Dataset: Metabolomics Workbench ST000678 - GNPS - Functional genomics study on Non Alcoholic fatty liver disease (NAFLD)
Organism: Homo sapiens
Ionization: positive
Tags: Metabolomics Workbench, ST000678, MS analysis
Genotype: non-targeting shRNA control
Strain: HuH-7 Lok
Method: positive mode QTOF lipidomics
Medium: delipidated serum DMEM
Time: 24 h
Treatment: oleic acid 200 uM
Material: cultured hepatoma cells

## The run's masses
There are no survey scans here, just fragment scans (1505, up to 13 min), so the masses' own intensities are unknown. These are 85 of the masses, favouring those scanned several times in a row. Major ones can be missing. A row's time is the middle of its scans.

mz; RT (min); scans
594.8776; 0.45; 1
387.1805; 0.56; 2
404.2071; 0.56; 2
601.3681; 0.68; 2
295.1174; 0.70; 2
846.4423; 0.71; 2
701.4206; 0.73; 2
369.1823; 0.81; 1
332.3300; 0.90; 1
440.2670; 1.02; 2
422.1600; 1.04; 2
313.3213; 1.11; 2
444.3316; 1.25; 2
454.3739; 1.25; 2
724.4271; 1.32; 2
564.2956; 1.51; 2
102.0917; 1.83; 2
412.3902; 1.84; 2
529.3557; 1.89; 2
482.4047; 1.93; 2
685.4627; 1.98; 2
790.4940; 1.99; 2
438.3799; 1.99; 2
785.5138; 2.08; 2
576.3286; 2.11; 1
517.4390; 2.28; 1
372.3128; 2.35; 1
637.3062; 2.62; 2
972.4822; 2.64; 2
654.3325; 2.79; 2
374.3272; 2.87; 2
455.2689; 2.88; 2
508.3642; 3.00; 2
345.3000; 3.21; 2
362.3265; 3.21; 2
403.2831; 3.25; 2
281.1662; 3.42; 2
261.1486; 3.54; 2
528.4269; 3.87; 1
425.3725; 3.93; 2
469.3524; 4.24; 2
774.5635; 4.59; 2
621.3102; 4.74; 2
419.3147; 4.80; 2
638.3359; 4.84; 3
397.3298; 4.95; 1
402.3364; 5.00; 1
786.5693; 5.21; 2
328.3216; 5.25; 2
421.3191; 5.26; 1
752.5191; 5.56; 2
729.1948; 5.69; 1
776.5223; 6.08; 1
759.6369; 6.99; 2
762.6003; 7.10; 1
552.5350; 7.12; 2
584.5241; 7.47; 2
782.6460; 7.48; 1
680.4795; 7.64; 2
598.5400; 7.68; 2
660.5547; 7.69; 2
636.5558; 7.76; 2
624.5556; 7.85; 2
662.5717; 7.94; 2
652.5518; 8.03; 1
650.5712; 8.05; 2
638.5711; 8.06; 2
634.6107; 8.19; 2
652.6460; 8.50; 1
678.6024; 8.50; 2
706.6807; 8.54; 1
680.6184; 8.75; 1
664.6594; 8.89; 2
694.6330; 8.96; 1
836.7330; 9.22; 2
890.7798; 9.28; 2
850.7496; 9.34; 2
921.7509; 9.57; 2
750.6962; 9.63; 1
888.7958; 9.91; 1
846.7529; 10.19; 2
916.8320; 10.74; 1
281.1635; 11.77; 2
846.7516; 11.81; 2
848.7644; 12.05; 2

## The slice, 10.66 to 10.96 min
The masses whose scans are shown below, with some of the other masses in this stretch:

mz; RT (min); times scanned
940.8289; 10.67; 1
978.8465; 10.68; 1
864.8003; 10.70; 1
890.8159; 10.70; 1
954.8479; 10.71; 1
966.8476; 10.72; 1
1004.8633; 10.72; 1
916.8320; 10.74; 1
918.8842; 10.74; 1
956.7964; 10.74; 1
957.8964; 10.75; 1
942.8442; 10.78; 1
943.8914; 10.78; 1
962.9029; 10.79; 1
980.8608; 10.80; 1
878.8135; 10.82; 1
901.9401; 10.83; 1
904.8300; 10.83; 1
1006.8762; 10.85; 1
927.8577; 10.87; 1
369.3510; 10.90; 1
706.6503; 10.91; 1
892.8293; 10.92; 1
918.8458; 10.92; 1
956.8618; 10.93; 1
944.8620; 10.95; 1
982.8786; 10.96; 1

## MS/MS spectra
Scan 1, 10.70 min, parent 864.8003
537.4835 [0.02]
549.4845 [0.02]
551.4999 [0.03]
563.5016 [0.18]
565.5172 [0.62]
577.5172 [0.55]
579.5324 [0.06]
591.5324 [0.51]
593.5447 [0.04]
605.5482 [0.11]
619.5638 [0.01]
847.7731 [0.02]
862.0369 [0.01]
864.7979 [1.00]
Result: triacylglycerol; TG 51:1; C54H102O6; [M+NH4]+. Sum composition; the individual chains are not resolved.
Assigned peaks: m/z 551.4999 C35H67O4+; m/z 563.5016 C36H67O4+; m/z 565.5172 C36H69O4+; m/z 577.5172 C37H69O4+; m/z 579.5324 C37H71O4+; m/z 591.5324 C38H71O4+; m/z 605.5482 C39H73O4+; m/z 864.7979 precursor

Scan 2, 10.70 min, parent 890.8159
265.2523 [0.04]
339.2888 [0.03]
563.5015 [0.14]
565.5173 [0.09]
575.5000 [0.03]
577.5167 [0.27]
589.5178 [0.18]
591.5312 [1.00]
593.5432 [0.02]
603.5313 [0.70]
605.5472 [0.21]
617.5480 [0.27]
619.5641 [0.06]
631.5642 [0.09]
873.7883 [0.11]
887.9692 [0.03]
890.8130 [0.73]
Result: triacylglycerol; TG 53:2; C56H104O6; [M+NH4]+.
Assigned peaks: m/z 265.2523 C18H33O+; m/z 563.5015 C36H67O4+; m/z 565.5173 C36H69O4+; m/z 577.5167 C37H69O4+; m/z 589.5178 C38H69O4+; m/z 591.5312 C38H71O4+; m/z 603.5313 C39H71O4+; m/z 605.5472 C39H73O4+; m/z 617.5480 C40H73O4+; m/z 619.5641 C40H75O4+; m/z 631.5642 C41H75O4+; m/z 873.7883 C56H105O6+ (NH3 lost); m/z 890.8130 precursor

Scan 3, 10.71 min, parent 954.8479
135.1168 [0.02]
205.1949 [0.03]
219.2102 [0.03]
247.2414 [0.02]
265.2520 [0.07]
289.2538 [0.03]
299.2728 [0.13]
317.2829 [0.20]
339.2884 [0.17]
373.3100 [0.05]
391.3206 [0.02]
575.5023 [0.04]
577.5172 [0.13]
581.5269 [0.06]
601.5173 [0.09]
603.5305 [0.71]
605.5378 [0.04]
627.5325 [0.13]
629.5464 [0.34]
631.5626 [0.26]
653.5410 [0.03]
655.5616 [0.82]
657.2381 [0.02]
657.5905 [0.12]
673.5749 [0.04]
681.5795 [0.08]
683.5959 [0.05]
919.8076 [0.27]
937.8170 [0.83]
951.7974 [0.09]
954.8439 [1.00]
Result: triacylglycerol; TG 58:5; C61H108O6; [M+NH4]+. Only the total of carbons and double bonds is known.
Assigned peaks: m/z 265.2520 C18H33O+; m/z 299.2728 C22H35+; m/z 317.2829 C22H37O+; m/z 339.2884 C21H39O3+; m/z 373.3100 C25H41O2+; m/z 575.5023 C37H67O4+; m/z 577.5172 C37H69O4+; m/z 581.5269 C40H69O2+; m/z 601.5173 C39H69O4+; m/z 627.5325 C41H71O4+; m/z 629.5464 C41H73O4+; m/z 631.5626 C41H75O4+; m/z 655.5616 C43H75O4+; m/z 673.5749 C43H77O5+; m/z 681.5795 C45H77O4+; m/z 683.5959 C45H79O4+; m/z 919.8076 C61H107O5+ (H2O + NH3 lost); m/z 937.8170 C61H109O6+ (NH3 lost); m/z 954.8439 precursor

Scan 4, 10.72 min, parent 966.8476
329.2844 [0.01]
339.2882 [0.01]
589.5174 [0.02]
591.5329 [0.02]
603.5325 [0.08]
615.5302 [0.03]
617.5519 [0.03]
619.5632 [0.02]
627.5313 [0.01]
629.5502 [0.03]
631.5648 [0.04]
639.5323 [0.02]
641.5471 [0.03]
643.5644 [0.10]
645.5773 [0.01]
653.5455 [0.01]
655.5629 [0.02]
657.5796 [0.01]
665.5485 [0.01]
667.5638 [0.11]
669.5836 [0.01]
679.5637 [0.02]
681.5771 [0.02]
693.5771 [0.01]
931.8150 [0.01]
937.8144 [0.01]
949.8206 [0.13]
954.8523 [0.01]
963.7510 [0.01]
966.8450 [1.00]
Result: Lipid: TG 59:6 (C62H108O6, [M+NH4]+). Only the total of carbons and double bonds is known.
Assigned peaks: m/z 329.2844 C23H37O+; m/z 339.2882 C21H39O3+; m/z 589.5174 C38H69O4+; m/z 591.5329 C38H71O4+; m/z 603.5325 C39H71O4+; m/z 617.5519 C40H73O4+; m/z 619.5632 C40H75O4+; m/z 627.5313 C41H71O4+; m/z 629.5502 C41H73O4+; m/z 631.5648 C41H75O4+; m/z 639.5323 C42H71O4+; m/z 641.5471 C42H73O4+; m/z 643.5644 C42H75O4+; m/z 645.5773 C42H77O4+; m/z 655.5629 C43H75O4+; m/z 657.5796 C43H77O4+; m/z 665.5485 C44H73O4+; m/z 667.5638 C44H75O4+; m/z 669.5836 C44H77O4+; m/z 679.5637 C45H75O4+; m/z 681.5771 C45H77O4+; m/z 693.5771 C46H77O4+; m/z 931.8150 C62H107O5+ (H2O + NH3 lost); m/z 949.8206 C62H109O6+ (NH3 lost); m/z 966.8450 precursor

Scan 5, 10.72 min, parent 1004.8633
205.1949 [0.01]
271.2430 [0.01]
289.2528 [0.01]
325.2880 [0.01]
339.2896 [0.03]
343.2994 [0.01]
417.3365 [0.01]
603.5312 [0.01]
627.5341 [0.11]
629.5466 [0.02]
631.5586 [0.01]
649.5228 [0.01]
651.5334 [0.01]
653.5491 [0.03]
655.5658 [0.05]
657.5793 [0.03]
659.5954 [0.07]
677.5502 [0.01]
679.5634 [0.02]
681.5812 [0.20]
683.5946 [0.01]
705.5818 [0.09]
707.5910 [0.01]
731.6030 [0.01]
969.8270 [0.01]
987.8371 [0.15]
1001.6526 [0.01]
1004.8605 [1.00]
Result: Level 3: TG 62:8 | C65H110O6 | [M+NH4]+. Sum composition; the individual chains are not resolved.
Assigned peaks: m/z 271.2430 C20H31+; m/z 289.2528 C20H33O+; m/z 339.2896 C21H39O3+; m/z 343.2994 C24H39O+; m/z 627.5341 C41H71O4+; m/z 629.5466 C41H73O4+; m/z 649.5228 C43H69O4+; m/z 653.5491 C43H73O4+; m/z 655.5658 C43H75O4+; m/z 657.5793 C43H77O4+; m/z 659.5954 C43H79O4+; m/z 679.5634 C45H75O4+; m/z 681.5812 C45H77O4+; m/z 683.5946 C45H79O4+; m/z 705.5818 C47H77O4+; m/z 969.8270 C65H109O5+ (H2O + NH3 lost); m/z 987.8371 C65H111O6+ (NH3 lost); m/z 1004.8605 precursor

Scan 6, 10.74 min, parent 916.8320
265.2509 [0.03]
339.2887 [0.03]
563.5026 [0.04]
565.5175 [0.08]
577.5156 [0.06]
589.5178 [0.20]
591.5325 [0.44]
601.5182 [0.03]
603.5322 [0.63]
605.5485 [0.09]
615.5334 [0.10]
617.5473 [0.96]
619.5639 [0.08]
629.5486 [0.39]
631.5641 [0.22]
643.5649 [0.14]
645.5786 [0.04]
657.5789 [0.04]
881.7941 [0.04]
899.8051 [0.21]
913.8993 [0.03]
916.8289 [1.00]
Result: Level 3: TG 55:3 | C58H106O6 | [M+NH4]+. Sum composition; the individual chains are not resolved.
Assigned peaks: m/z 563.5026 C36H67O4+; m/z 565.5175 C36H69O4+; m/z 577.5156 C37H69O4+; m/z 589.5178 C38H69O4+; m/z 591.5325 C38H71O4+; m/z 603.5322 C39H71O4+; m/z 605.5485 C39H73O4+; m/z 615.5334 C40H71O4+; m/z 617.5473 C40H73O4+; m/z 619.5639 C40H75O4+; m/z 629.5486 C41H73O4+; m/z 631.5641 C41H75O4+; m/z 643.5649 C42H75O4+; m/z 645.5786 C42H77O4+; m/z 657.5789 C43H77O4+; m/z 899.8051 C58H107O6+ (NH3 lost); m/z 916.8289 precursor

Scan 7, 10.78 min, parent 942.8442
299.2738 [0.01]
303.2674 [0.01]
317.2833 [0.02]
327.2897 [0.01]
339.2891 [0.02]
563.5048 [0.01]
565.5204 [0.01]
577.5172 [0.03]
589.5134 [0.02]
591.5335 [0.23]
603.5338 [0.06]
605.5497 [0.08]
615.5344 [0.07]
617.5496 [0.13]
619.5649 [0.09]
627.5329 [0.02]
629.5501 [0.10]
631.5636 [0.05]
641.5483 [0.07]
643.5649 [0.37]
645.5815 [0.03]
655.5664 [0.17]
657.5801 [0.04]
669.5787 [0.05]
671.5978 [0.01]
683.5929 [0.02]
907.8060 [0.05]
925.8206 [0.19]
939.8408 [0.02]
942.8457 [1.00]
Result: triacylglycerol; TG 57:4; C60H108O6; [M+NH4]+.
Assigned peaks: m/z 317.2833 C22H37O+; m/z 339.2891 C21H39O3+; m/z 577.5172 C37H69O4+; m/z 591.5335 C38H71O4+; m/z 603.5338 C39H71O4+; m/z 605.5497 C39H73O4+; m/z 615.5344 C40H71O4+; m/z 617.5496 C40H73O4+; m/z 619.5649 C40H75O4+; m/z 627.5329 C41H71O4+; m/z 629.5501 C41H73O4+; m/z 631.5636 C41H75O4+; m/z 641.5483 C42H73O4+; m/z 643.5649 C42H75O4+; m/z 645.5815 C42H77O4+; m/z 655.5664 C43H75O4+; m/z 657.5801 C43H77O4+; m/z 669.5787 C44H77O4+; m/z 683.5929 C45H79O4+; m/z 907.8060 C60H107O5+ (H2O + NH3 lost); m/z 925.8206 C60H109O6+ (NH3 lost); m/z 942.8457 precursor

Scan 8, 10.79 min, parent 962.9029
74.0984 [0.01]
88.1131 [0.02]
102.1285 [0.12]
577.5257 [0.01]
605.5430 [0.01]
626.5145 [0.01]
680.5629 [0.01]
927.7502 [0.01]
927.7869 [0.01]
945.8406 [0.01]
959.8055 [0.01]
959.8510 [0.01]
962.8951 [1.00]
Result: Best ion formula, uncertain: C61H118NO6+. The selected precursor is its M+2 isotope peak. (p = 0.67)

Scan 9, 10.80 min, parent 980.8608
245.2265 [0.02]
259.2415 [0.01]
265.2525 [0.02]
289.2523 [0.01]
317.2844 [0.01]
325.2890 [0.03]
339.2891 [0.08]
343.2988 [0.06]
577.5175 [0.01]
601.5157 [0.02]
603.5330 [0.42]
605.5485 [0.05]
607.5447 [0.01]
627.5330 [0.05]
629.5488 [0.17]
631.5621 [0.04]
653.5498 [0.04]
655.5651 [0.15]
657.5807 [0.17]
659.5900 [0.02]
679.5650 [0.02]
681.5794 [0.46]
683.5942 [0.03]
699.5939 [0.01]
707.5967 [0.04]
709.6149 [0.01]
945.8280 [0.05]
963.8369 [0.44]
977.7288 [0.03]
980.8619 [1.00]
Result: [M+NH4]+ of TG 60:6, C63H110O6 (rule-based lipid annotation).
Assigned peaks: m/z 265.2525 C18H33O+; m/z 325.2890 C24H37+; m/z 339.2891 C21H39O3+; m/z 343.2988 C24H39O+; m/z 603.5330 C39H71O4+; m/z 605.5485 C39H73O4+; m/z 627.5330 C41H71O4+; m/z 629.5488 C41H73O4+; m/z 631.5621 C41H75O4+; m/z 653.5498 C43H73O4+; m/z 655.5651 C43H75O4+; m/z 657.5807 C43H77O4+; m/z 679.5650 C45H75O4+; m/z 681.5794 C45H77O4+; m/z 683.5942 C45H79O4+; m/z 707.5967 C47H79O4+; m/z 945.8280 C63H109O5+ (H2O + NH3 lost); m/z 963.8369 C63H111O6+ (NH3 lost); m/z 980.8619 precursor

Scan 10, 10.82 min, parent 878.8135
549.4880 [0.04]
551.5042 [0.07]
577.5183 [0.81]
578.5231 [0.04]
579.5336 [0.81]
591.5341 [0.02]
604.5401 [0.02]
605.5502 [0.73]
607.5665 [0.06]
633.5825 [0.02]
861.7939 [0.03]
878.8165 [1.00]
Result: Level 3: TG 52:1 | C55H104O6 | [M+NH4]+. Sum composition; the individual chains are not resolved.
Assigned peaks: m/z 549.4880 C35H65O4+; m/z 551.5042 C35H67O4+; m/z 577.5183 C37H69O4+; m/z 579.5336 C37H71O4+; m/z 605.5502 C39H73O4+; m/z 607.5665 C39H75O4+; m/z 878.8165 precursor

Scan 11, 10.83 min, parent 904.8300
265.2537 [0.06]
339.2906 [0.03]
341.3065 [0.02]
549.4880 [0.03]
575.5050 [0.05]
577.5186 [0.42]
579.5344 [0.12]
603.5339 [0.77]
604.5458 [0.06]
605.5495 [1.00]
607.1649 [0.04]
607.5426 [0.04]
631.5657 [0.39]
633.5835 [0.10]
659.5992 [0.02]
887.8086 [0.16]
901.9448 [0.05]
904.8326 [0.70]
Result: Lipid: TG 54:2 (C57H106O6, [M+NH4]+). Sum composition; the individual chains are not resolved.
Assigned peaks: m/z 265.2537 C18H33O+; m/z 575.5050 C37H67O4+; m/z 577.5186 C37H69O4+; m/z 579.5344 C37H71O4+; m/z 603.5339 C39H71O4+; m/z 605.5495 C39H73O4+; m/z 631.5657 C41H75O4+; m/z 633.5835 C41H77O4+; m/z 887.8086 C57H107O6+ (NH3 lost); m/z 904.8326 precursor

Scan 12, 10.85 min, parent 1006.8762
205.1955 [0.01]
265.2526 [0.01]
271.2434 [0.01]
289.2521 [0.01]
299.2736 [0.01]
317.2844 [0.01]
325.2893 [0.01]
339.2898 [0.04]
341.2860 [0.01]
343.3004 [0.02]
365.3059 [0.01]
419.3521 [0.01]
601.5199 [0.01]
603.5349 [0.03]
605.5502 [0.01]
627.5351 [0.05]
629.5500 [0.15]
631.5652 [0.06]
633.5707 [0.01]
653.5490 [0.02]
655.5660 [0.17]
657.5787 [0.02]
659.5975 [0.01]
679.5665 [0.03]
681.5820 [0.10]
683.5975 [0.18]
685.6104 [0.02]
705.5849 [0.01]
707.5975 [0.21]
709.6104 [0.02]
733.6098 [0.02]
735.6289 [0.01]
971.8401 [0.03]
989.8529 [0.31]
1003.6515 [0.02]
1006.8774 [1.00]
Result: Lipid: TG 62:7 (C65H112O6, [M+NH4]+).
Assigned peaks: m/z 339.2898 C21H39O3+; m/z 343.3004 C24H39O+; m/z 601.5199 C39H69O4+; m/z 603.5349 C39H71O4+; m/z 627.5351 C41H71O4+; m/z 629.5500 C41H73O4+; m/z 631.5652 C41H75O4+; m/z 653.5490 C43H73O4+; m/z 655.5660 C43H75O4+; m/z 657.5787 C43H77O4+; m/z 679.5665 C45H75O4+; m/z 681.5820 C45H77O4+; m/z 683.5975 C45H79O4+; m/z 685.6104 C45H81O4+; m/z 707.5975 C47H79O4+; m/z 709.6104 C47H81O4+; m/z 733.6098 C49H81O4+; m/z 971.8401 C65H111O5+ (H2O + NH3 lost); m/z 989.8529 C65H113O6+ (NH3 lost); m/z 1006.8774 precursor

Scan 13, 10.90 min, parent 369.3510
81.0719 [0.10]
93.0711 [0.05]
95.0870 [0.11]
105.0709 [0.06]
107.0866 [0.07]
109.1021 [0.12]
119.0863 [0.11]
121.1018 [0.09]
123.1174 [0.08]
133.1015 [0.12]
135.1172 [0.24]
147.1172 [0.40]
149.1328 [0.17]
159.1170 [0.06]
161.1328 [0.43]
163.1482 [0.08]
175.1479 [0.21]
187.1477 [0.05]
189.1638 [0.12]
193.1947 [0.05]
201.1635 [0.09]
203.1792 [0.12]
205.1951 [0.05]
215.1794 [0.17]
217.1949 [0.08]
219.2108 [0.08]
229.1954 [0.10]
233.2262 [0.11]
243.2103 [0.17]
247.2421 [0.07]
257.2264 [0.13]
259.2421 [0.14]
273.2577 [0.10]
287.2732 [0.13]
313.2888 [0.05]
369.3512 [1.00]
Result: Composition C27H45+; not identified further. (p = 1.00). Likely class: Steroids and steroid derivatives.
Assigned peaks: m/z 105.0709 C8H9+; m/z 107.0866 C8H11+; m/z 109.1021 C8H13+; m/z 119.0863 C9H11+; m/z 121.1018 C9H13+; m/z 123.1174 C9H15+; m/z 133.1015 C10H13+; m/z 135.1172 C10H15+; m/z 147.1172 C11H15+; m/z 149.1328 C11H17+; m/z 159.1170 C12H15+; m/z 161.1328 C12H17+; m/z 163.1482 C12H19+; m/z 175.1479 C13H19+; m/z 187.1477 C14H19+; m/z 189.1638 C14H21+; m/z 193.1947 C14H25+; m/z 201.1635 C15H21+; m/z 203.1792 C15H23+; m/z 205.1951 C15H25+; m/z 215.1794 C16H23+; m/z 217.1949 C16H25+; m/z 219.2108 C16H27+; m/z 229.1954 C17H25+; m/z 233.2262 C17H29+; m/z 243.2103 C18H27+; m/z 247.2421 C18H31+; m/z 257.2264 C19H29+; m/z 259.2421 C19H31+; m/z 273.2577 C20H33+ (C7H12 lost); m/z 287.2732 C21H35+ (C6H10 lost); m/z 313.2888 C23H37+ (C4H8 lost); m/z 369.3512 precursor

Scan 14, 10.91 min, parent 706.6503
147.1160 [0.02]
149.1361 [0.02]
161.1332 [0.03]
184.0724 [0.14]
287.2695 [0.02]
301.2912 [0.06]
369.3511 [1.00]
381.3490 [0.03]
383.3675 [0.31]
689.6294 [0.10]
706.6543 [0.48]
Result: CE 21:3, C48H80O2, [M+NH4]+; cholesteryl ester by its class-specific fragments. Double-bond position and branching are not determined.
Assigned peaks: m/z 369.3511 C27H45+; m/z 383.3675 C28H47+; m/z 706.6543 precursor

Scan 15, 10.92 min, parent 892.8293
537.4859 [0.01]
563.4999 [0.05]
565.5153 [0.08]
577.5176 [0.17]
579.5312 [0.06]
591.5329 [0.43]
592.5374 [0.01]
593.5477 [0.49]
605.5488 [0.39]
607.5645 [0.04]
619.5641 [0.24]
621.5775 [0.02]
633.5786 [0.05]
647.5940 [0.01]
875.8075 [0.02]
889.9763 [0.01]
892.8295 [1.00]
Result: Level 3: TG 53:1 | C56H106O6 | [M+NH4]+. Only the total of carbons and double bonds is known.
Assigned peaks: m/z 563.4999 C36H67O4+; m/z 565.5153 C36H69O4+; m/z 577.5176 C37H69O4+; m/z 579.5312 C37H71O4+; m/z 591.5329 C38H71O4+; m/z 593.5477 C38H73O4+; m/z 605.5488 C39H73O4+; m/z 607.5645 C39H75O4+; m/z 619.5641 C40H75O4+; m/z 621.5775 C40H77O4+; m/z 633.5786 C41H77O4+; m/z 892.8295 precursor

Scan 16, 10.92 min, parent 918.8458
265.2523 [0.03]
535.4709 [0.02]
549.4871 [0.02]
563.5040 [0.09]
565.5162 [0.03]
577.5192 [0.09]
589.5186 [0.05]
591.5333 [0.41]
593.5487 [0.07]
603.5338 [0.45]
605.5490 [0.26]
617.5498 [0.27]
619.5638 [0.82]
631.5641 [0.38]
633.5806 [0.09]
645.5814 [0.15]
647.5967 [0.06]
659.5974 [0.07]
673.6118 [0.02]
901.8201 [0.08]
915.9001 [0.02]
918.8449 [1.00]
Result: Level 3: TG 55:2 | C58H108O6 | [M+NH4]+. Sum composition; the individual chains are not resolved.
Assigned peaks: m/z 563.5040 C36H67O4+; m/z 577.5192 C37H69O4+; m/z 589.5186 C38H69O4+; m/z 591.5333 C38H71O4+; m/z 593.5487 C38H73O4+; m/z 603.5338 C39H71O4+; m/z 605.5490 C39H73O4+; m/z 617.5498 C40H73O4+; m/z 619.5638 C40H75O4+; m/z 631.5641 C41H75O4+; m/z 633.5806 C41H77O4+; m/z 645.5814 C42H77O4+; m/z 647.5967 C42H79O4+; m/z 659.5974 C43H79O4+; m/z 901.8201 C58H109O6+ (NH3 lost); m/z 918.8449 precursor

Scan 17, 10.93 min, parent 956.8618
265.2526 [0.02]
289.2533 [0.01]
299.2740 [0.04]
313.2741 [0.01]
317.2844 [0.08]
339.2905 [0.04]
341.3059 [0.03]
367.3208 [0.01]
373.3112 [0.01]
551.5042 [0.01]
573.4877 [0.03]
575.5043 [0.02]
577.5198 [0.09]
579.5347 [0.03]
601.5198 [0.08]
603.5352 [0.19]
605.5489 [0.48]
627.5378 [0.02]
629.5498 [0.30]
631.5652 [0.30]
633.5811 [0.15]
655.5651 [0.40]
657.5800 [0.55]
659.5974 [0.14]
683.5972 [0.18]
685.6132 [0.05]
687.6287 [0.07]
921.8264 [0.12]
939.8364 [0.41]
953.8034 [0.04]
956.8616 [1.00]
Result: Level 3: TG 58:4 | C61H110O6 | [M+NH4]+.
Assigned peaks: m/z 299.2740 C22H35+; m/z 317.2844 C22H37O+; m/z 339.2905 C21H39O3+; m/z 341.3059 C21H41O3+; m/z 573.4877 C37H65O4+; m/z 575.5043 C37H67O4+; m/z 577.5198 C37H69O4+; m/z 579.5347 C37H71O4+; m/z 601.5198 C39H69O4+; m/z 603.5352 C39H71O4+; m/z 605.5489 C39H73O4+; m/z 629.5498 C41H73O4+; m/z 631.5652 C41H75O4+; m/z 633.5811 C41H77O4+; m/z 655.5651 C43H75O4+; m/z 657.5800 C43H77O4+; m/z 659.5974 C43H79O4+; m/z 683.5972 C45H79O4+; m/z 685.6132 C45H81O4+; m/z 687.6287 C45H83O4+; m/z 921.8264 C61H109O5+ (H2O + NH3 lost); m/z 939.8364 C61H111O6+ (NH3 lost); m/z 956.8616 precursor

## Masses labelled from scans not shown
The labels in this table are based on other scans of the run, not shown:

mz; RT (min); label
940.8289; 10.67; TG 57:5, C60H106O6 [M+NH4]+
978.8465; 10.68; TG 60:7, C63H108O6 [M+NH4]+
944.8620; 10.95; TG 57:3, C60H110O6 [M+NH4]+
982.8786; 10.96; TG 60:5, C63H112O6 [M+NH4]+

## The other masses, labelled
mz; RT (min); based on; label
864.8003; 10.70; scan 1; TG 51:1, C54H102O6 [M+NH4]+
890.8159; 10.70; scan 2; TG 53:2, C56H104O6 [M+NH4]+
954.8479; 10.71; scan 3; TG 58:5, C61H108O6 [M+NH4]+
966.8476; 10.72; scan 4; TG 59:6, C62H108O6 [M+NH4]+
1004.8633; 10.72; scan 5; TG 62:8, C65H110O6 [M+NH4]+
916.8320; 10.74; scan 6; TG 55:3, C58H106O6 [M+NH4]+
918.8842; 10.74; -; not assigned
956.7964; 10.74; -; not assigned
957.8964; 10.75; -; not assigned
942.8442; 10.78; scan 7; TG 57:4, C60H108O6 [M+NH4]+
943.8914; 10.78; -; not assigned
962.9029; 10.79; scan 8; perhaps an isotope peak of C61H118NO6+
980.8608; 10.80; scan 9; TG 60:6, C63H110O6 [M+NH4]+
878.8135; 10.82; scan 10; TG 52:1, C55H104O6 [M+NH4]+
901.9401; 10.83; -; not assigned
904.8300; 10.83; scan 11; TG 54:2, C57H106O6 [M+NH4]+
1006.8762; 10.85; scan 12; TG 62:7, C65H112O6 [M+NH4]+
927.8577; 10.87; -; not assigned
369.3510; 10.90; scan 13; C27H45+
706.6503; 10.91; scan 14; CE 21:3, C48H80O2 [M+NH4]+
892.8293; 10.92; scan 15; TG 53:1, C56H106O6 [M+NH4]+
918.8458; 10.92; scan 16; TG 55:2, C58H108O6 [M+NH4]+
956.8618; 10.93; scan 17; TG 58:4, C61H110O6 [M+NH4]+